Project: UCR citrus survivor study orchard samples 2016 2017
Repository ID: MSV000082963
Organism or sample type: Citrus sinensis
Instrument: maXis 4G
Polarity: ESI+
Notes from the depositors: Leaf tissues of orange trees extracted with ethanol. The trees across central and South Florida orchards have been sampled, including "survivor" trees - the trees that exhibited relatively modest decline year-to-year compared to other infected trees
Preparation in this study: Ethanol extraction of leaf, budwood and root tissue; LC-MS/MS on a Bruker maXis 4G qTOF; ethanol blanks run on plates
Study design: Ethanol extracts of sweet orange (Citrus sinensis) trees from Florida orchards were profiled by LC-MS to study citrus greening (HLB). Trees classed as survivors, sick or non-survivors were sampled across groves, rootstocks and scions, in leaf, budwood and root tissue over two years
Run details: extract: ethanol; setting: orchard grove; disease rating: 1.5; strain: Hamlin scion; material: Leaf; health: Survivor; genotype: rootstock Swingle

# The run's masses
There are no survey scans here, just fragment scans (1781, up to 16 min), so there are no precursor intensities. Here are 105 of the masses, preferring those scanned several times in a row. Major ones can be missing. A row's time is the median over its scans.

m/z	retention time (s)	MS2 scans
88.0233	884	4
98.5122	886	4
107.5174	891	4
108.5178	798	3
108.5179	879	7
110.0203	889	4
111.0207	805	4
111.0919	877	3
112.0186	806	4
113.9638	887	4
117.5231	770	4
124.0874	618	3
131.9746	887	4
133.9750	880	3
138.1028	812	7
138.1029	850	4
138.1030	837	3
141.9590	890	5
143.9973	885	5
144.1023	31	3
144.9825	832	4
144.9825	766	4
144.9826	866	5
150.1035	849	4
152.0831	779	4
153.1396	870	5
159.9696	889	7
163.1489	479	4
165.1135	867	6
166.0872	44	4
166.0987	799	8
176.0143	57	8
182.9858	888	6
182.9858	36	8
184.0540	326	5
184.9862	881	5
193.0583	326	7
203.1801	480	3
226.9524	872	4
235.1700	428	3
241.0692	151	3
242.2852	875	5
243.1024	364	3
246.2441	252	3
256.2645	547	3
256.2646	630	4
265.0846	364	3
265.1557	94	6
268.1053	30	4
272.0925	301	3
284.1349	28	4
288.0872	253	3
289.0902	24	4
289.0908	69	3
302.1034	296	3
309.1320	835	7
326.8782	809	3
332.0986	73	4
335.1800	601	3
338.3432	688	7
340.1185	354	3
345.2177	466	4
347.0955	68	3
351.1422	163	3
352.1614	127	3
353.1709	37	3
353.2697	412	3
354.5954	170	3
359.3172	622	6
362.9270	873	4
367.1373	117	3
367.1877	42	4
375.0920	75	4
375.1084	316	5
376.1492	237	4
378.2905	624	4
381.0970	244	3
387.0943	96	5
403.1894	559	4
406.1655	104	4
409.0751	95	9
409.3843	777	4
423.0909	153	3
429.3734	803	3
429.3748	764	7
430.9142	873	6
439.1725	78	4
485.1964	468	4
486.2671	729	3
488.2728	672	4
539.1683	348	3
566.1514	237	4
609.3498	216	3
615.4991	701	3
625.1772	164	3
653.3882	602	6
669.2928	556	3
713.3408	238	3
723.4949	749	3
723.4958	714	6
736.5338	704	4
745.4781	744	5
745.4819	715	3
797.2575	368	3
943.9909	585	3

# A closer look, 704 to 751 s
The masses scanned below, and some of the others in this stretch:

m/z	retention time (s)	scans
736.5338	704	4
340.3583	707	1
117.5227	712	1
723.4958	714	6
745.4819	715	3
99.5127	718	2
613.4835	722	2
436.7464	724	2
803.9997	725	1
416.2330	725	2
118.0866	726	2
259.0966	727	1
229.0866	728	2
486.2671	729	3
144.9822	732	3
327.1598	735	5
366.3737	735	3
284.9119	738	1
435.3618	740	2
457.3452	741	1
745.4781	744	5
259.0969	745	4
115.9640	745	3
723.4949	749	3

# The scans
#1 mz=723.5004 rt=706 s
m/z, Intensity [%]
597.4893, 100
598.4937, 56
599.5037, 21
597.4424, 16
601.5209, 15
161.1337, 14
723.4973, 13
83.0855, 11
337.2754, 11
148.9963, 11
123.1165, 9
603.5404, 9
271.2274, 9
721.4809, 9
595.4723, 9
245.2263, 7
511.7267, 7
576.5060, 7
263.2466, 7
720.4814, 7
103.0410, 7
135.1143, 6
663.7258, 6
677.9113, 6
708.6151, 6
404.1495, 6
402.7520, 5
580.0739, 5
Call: Likely formula C41H71O8P ([M+H]+, ion C41H72O8P+). This scan alone may not settle the call.
Ranked candidates for C41H71O8P [M+H]+:
- 0.26 CCC=CCC=CCC=CCCCCCCCC(=O)OC(COC(=O)CCCCCCCC=CCC=CCCCCC)COP(=O)(O)OCC
- 0.74 none of these
Peak assignments:
- 83.0855: C6H11+
- 123.1165: C9H15+
- 161.1337: C12H17+
- 245.2263: C18H29+
- 271.2274: C16H31O3+
- 337.2754: C21H37O3+
- 597.4424: C38H62O3P+
- 599.5037: C39H67O4+ (C2H5O4P lost)
- 601.5209: C39H69O4+ (C2H3O4P lost)
- 723.4973: C41H72O8P+ (precursor)

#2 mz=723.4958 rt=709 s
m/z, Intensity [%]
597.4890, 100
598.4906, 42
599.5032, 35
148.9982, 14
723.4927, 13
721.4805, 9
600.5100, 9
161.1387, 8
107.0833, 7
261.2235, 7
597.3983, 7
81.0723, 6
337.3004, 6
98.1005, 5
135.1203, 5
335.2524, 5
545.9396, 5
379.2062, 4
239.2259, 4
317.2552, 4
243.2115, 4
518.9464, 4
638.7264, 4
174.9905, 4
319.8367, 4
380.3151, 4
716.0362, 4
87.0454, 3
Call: Likely formula C41H71O8P ([M+H]+, ion C41H72O8P+). Class: Glycerophospholipids.
Peak assignments:
- 148.9982: C4H6O4P+
- 379.2062: C28H27O+
- 599.5032: C39H67O4+ (C2H5O4P lost)
- 723.4927: C41H72O8P+ (precursor)

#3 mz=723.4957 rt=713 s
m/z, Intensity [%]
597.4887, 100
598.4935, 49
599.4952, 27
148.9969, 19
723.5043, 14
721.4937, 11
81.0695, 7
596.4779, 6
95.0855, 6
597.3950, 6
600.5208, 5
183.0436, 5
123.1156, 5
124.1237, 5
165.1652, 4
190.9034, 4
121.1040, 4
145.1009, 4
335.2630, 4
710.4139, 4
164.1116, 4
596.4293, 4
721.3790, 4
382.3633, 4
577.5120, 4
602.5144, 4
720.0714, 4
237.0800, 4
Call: Likely formula C41H71O8P ([M+H]+, ion C41H72O8P+).
Ranked candidates for C41H71O8P [M+H]+:
- 0.07 CCC=CCC=CCC=CCC=CCCCCCCCCC(=O)OC(COC(=O)CCCCCCCC=CCCCC)COP(=O)(O)OCC
- 0.06 CCC=CCC=CCC=CCC=CCCCCCCC(=O)OC(COC(=O)CCCCCCCC=CCCCCCC)COP(=O)(O)OCC
- 0.06 CCC=CCC=CCC=CCCCCCC(=O)OC(COC(=O)CCCCCCCCCC=CCC=CCCCCC)COP(=O)(O)OCC
- 0.06 CCC=CCC=CCC=CCCCCCCCCCC(=O)OC(COC(=O)CCCCCCCC=CCC=CCCC)COP(=O)(O)OCC
- 0.06 CCC=CCC=CCC=CCCCCCCCC(=O)OC(COC(=O)CCCCCCCC=CCC=CCCCCC)COP(=O)(O)OCC
- 0.69 none of these
Peak assignments:
- 81.0695: C6H9+
- 95.0855: C7H11+
- 123.1156: C9H15+
- 145.1009: C11H13+
- 183.0436: C12H7O2+
- 597.3950: C33H58O7P+ (C8H14O lost)

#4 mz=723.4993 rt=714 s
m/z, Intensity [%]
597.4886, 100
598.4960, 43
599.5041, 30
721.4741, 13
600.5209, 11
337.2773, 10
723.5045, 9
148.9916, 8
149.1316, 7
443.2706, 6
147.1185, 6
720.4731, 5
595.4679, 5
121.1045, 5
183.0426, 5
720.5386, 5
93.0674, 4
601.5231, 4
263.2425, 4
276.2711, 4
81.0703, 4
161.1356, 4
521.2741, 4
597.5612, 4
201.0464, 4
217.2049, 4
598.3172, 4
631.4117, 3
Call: Ion formula probably C41H72O8P+.
Ranked candidates for C41H71O8P [M+H]+:
- 0.10 CCC=CCC=CCC=CCCCCCCCC(=O)OC(COC(=O)CCCCCCCC=CCC=CCCCCC)COP(=O)(O)OCC
- 0.09 CCC=CCC=CCC=CCC=CCCCCCCCCC(=O)OC(COC(=O)CCCCCCCC=CCCCC)COP(=O)(O)OCC
- 0.08 CCC=CCC=CCC=CCCCCCC(=O)OC(COC(=O)CCCCCCCCCC=CCC=CCCCCC)COP(=O)(O)OCC
- 0.08 CCC=CCC=CCC=CCCCCCCCCCC(=O)OC(COC(=O)CCCCCCCC=CCC=CCCC)COP(=O)(O)OCC
- 0.07 CCC=CCC=CCC=CCC=CCCCCCCC(=O)OC(COC(=O)CCCCCCCC=CCCCCCC)COP(=O)(O)OCC
- 0.58 none of these
Peak assignments:
- 149.1316: C11H17+
- 599.5041: C39H67O4+ (C2H5O4P lost)

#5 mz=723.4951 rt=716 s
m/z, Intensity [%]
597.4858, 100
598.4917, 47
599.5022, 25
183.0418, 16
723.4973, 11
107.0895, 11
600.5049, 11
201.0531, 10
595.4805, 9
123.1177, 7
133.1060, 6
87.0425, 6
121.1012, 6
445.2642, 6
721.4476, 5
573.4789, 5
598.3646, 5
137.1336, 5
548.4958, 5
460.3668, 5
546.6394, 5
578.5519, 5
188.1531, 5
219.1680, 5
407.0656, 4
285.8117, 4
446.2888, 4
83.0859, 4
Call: Likely formula C41H71O8P ([M+H]+, ion C41H72O8P+). Class: Glycerophospholipids.
Ranked candidates for C41H71O8P [M+H]+:
- 0.07 CCC=CCC=CCC=CCC=CCCCCCCC(=O)OC(COC(=O)CCCCCCCC=CCCCCCC)COP(=O)(O)OCC
- 0.07 CCC=CCC=CCC=CCC=CCCCCC(=O)OC(COC(=O)CCCCCCCC=CCCCCCCCC)COP(=O)(O)OCC
- 0.06 CCC=CCC=CCC=CCCCCCCCCCC(=O)OC(COC(=O)CCCCCCCC=CCC=CCCC)COP(=O)(O)OCC
- 0.06 CCC=CCC=CCC=CCC=CCCCCCCCCC(=O)OC(COC(=O)CCCCCCCC=CCCCC)COP(=O)(O)OCC
- 0.06 CCC=CCC=CCC=CCCCCCC(=O)OC(COC(=O)CCCCCCCCCC=CCC=CCCCCC)COP(=O)(O)OCC
- 0.68 none of these
Peak assignments:
- 121.1012: C9H13+
- 123.1177: C9H15+
- 137.1336: C10H17+
- 183.0418: C5H12O5P+
- 595.4805: C36H68O4P+ (C5H4O4 lost)
- 599.5022: C39H67O4+ (C2H5O4P lost)
- 723.4973: C41H72O8P+ (precursor)

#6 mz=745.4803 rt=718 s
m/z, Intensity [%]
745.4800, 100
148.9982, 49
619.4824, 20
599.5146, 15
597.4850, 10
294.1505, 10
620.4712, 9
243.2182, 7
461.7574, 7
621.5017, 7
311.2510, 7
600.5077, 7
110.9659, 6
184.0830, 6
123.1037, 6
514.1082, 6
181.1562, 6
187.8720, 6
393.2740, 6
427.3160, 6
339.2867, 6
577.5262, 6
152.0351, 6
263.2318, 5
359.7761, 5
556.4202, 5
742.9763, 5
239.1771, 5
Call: This mass peaks at the same time as that of scan 1, and the two masses fit one molecule, C41H71O8P, as [M+H]+ there and [M+Na]+ here. That would make the ion C41H71NaO8P+.
Peak assignments:
- 181.1562: C10H22NaO+
- 263.2318: C16H32NaO+
- 577.5262: C39H70NaO+ (C2HO7P lost)
- 745.4800: C41H71NaO8P+ (precursor)

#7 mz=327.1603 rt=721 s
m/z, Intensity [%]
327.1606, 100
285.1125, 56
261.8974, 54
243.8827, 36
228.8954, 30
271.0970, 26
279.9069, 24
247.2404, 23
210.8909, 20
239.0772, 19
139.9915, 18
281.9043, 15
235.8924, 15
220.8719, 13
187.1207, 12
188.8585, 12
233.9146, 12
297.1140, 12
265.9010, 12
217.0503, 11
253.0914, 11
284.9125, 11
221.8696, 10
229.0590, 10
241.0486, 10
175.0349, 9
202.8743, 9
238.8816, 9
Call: Ion formula probably C20H23O4+. This scan alone may not settle the call. Much of the strong signal is not assigned to this ion.

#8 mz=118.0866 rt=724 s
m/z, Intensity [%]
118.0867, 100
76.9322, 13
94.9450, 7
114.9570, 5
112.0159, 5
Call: Ion formula probably C5H12NO2+.

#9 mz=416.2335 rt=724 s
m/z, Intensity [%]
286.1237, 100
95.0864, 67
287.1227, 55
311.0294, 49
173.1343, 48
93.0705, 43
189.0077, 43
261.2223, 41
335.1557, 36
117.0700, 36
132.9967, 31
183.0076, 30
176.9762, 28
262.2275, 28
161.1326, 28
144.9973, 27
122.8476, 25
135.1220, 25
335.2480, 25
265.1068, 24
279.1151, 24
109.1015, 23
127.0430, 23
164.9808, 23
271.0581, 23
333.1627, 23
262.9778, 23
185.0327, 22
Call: Small ions: 161.1326 C12H17+, 117.0700 C9H9+, 109.1015 C8H13+, 95.0864 C7H11+, 93.0705 C7H9+.

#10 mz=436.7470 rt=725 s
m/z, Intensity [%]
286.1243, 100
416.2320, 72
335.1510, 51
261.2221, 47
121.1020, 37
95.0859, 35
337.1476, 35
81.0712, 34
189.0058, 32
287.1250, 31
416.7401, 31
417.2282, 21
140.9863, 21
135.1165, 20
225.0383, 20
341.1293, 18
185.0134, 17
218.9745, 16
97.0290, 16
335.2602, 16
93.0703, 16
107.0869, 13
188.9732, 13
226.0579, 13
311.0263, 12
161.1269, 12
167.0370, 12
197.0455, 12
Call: Neutral losses: HF to 416.7401. Small ions: 135.1165 C10H15+, 121.1020 C9H13+, 95.0859 C7H11+, 93.0703 C7H9+, 81.0712 C6H9+.

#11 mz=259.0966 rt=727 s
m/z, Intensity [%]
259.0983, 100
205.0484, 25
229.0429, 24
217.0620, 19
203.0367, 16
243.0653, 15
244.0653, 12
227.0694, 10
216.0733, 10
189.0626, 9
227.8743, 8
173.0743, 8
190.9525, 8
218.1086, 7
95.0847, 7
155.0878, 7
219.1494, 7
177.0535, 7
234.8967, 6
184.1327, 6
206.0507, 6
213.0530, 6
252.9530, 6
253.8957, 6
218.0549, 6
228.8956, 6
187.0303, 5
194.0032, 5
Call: Ion formula probably C15H15O4+.

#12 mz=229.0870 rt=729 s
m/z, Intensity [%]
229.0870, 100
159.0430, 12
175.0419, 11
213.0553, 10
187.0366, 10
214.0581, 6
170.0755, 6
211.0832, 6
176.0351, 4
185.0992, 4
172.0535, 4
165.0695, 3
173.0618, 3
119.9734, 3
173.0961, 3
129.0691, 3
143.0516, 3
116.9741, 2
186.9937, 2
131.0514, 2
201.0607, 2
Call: Likely formula C14H12O3 ([M+H]+, ion C14H13O3+).

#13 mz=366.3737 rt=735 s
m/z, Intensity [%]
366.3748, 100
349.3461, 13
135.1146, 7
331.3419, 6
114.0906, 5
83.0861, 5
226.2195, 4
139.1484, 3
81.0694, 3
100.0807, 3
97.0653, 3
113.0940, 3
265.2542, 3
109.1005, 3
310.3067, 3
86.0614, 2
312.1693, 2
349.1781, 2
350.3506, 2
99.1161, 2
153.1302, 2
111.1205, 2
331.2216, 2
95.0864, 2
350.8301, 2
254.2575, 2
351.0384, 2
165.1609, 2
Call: Likely the lipid FA 24:1 amide (C24H47NO, [M+H]+).

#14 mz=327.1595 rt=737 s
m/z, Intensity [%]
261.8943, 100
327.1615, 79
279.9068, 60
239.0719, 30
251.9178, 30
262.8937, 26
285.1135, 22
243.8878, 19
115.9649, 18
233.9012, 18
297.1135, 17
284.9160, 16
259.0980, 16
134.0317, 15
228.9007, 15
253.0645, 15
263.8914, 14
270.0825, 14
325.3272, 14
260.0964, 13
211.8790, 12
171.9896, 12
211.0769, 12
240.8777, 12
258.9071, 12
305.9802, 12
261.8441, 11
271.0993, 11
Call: Ion formula probably C20H23O4+. Much of the strong signal is not assigned to this ion.

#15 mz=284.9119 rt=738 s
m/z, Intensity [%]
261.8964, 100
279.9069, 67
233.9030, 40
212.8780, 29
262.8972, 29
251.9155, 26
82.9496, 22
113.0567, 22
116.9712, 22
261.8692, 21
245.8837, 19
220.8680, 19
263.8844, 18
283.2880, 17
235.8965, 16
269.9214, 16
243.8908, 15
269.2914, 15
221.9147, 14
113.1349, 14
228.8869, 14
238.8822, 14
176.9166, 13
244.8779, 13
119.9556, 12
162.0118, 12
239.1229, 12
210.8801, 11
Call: Likely inorganic or metal-containing ion. This scan alone may not settle the call.

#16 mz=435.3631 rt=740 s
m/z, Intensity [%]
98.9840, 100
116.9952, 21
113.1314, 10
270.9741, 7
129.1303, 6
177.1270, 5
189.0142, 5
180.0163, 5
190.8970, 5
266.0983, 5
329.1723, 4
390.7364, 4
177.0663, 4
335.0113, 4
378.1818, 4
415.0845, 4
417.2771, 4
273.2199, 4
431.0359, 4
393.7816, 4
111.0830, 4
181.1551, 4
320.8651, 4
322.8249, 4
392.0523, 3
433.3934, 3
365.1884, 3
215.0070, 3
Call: Ion formula probably C24H52O4P+. Class: Organic phosphoric acids and derivatives.
Ranked candidates for C24H51O4P [M+H]+:
- 0.24 Tris(2-ethylhexyl)phosphate, CCCCC(CC)COP(=O)(OCC(CC)CCCC)OCC(CC)CCCC
- 0.76 none of these
Peak assignments:
- 98.9840: H4O4P+
- 113.1314: C8H17+
- 177.0663: C7H14O3P+
- 177.1270: C12H17O+

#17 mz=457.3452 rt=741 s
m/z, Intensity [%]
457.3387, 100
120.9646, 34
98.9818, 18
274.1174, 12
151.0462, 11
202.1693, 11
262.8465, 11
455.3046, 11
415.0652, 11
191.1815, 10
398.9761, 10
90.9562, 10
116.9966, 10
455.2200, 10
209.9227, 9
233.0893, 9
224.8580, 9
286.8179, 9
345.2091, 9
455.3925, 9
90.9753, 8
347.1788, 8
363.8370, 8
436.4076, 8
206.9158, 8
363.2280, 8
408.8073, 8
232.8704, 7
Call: Ion formula probably C24H51NaO4P+. This scan alone may not settle the call. Much of the strong signal is not assigned to this ion.

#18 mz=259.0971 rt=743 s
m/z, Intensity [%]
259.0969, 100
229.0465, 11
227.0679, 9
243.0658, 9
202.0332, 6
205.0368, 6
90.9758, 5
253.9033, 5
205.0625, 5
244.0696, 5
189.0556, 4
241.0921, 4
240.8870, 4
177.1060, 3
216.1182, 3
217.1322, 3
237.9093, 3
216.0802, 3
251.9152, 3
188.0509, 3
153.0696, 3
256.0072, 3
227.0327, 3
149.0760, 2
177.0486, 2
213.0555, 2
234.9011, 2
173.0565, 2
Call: Ion formula probably C15H15O4+.

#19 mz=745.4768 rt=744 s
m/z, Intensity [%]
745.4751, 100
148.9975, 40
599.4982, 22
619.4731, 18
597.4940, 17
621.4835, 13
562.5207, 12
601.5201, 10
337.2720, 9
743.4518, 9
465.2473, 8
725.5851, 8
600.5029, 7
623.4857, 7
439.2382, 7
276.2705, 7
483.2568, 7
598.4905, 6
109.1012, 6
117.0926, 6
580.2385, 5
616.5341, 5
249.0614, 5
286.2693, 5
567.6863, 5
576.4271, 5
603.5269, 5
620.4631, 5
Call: Ion formula probably C41H71NaO8P+. Another ion of the same compound would help confirm this.

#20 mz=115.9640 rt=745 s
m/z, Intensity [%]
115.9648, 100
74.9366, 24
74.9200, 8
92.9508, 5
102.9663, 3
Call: Likely inorganic or metal-containing ion.

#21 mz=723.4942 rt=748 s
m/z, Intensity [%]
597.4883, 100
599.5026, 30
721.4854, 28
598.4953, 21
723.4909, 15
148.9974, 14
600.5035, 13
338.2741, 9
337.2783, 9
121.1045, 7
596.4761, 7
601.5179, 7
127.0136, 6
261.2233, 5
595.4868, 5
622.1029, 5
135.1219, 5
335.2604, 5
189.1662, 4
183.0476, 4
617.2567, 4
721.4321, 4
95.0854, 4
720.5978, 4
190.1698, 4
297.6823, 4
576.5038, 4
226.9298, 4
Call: Likely formula C41H71O8P ([M+H]+, ion C41H72O8P+). Class: Glycerophospholipids.
Peak assignments:
- 95.0854: C7H11+
- 261.2233: C18H29O+
- 335.2604: C21H35O3+
- 595.4868: C36H68O4P+ (C5H4O4 lost)
- 599.5026: C39H67O4+ (C2H5O4P lost)
- 601.5179: C39H69O4+ (C2H3O4P lost)
- 723.4909: C41H72O8P+ (precursor)

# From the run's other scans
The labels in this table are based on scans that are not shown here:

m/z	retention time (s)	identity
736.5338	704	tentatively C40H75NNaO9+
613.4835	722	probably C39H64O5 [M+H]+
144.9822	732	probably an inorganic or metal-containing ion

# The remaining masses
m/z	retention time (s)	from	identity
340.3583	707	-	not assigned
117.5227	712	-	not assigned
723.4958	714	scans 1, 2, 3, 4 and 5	probably C41H71O8P [M+H]+
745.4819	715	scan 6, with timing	probably [M+Na]+ of the molecule that gives 723.4958 (C41H71O8P)
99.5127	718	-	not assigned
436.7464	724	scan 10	not assigned
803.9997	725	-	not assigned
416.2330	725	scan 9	not assigned
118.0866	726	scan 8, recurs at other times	tentatively C5H12NO2+ (perhaps background, or a peak's tail)
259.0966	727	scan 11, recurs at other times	tentatively C15H15O4+ (perhaps background, or a peak's tail)
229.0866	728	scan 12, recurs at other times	probably C14H12O3 [M+H]+ (perhaps background, or a peak's tail)
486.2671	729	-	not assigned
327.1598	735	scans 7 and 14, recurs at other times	tentatively C20H23O4+ (the spectrum may be mixed) (perhaps background, or a peak's tail)
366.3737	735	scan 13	likely FA 24:1 amide, C24H47NO [M+H]+, usually a lab contaminant
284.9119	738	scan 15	probably an inorganic or metal-containing ion
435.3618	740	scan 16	tentatively C24H52O4P+
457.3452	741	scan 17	tentatively C24H51NaO4P+ (the spectrum may be mixed)
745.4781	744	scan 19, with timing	probably [M+Na]+ of the molecule that gives 723.4949 (C41H71O8P)
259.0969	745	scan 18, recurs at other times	tentatively C15H15O4+ (perhaps background, or a peak's tail)
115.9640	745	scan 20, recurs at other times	probably an inorganic or metal-containing ion (perhaps background, or a peak's tail)
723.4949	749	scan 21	probably C41H71O8P [M+H]+

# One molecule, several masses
- At 714 s, 2 masses probably come from one molecule, C41H71O8P: 723.4958 [M+H]+ and 745.4819 [M+Na]+.
- At 749 s, 2 masses probably come from one molecule, C41H71O8P: 723.4949 [M+H]+ and 745.4781 [M+Na]+.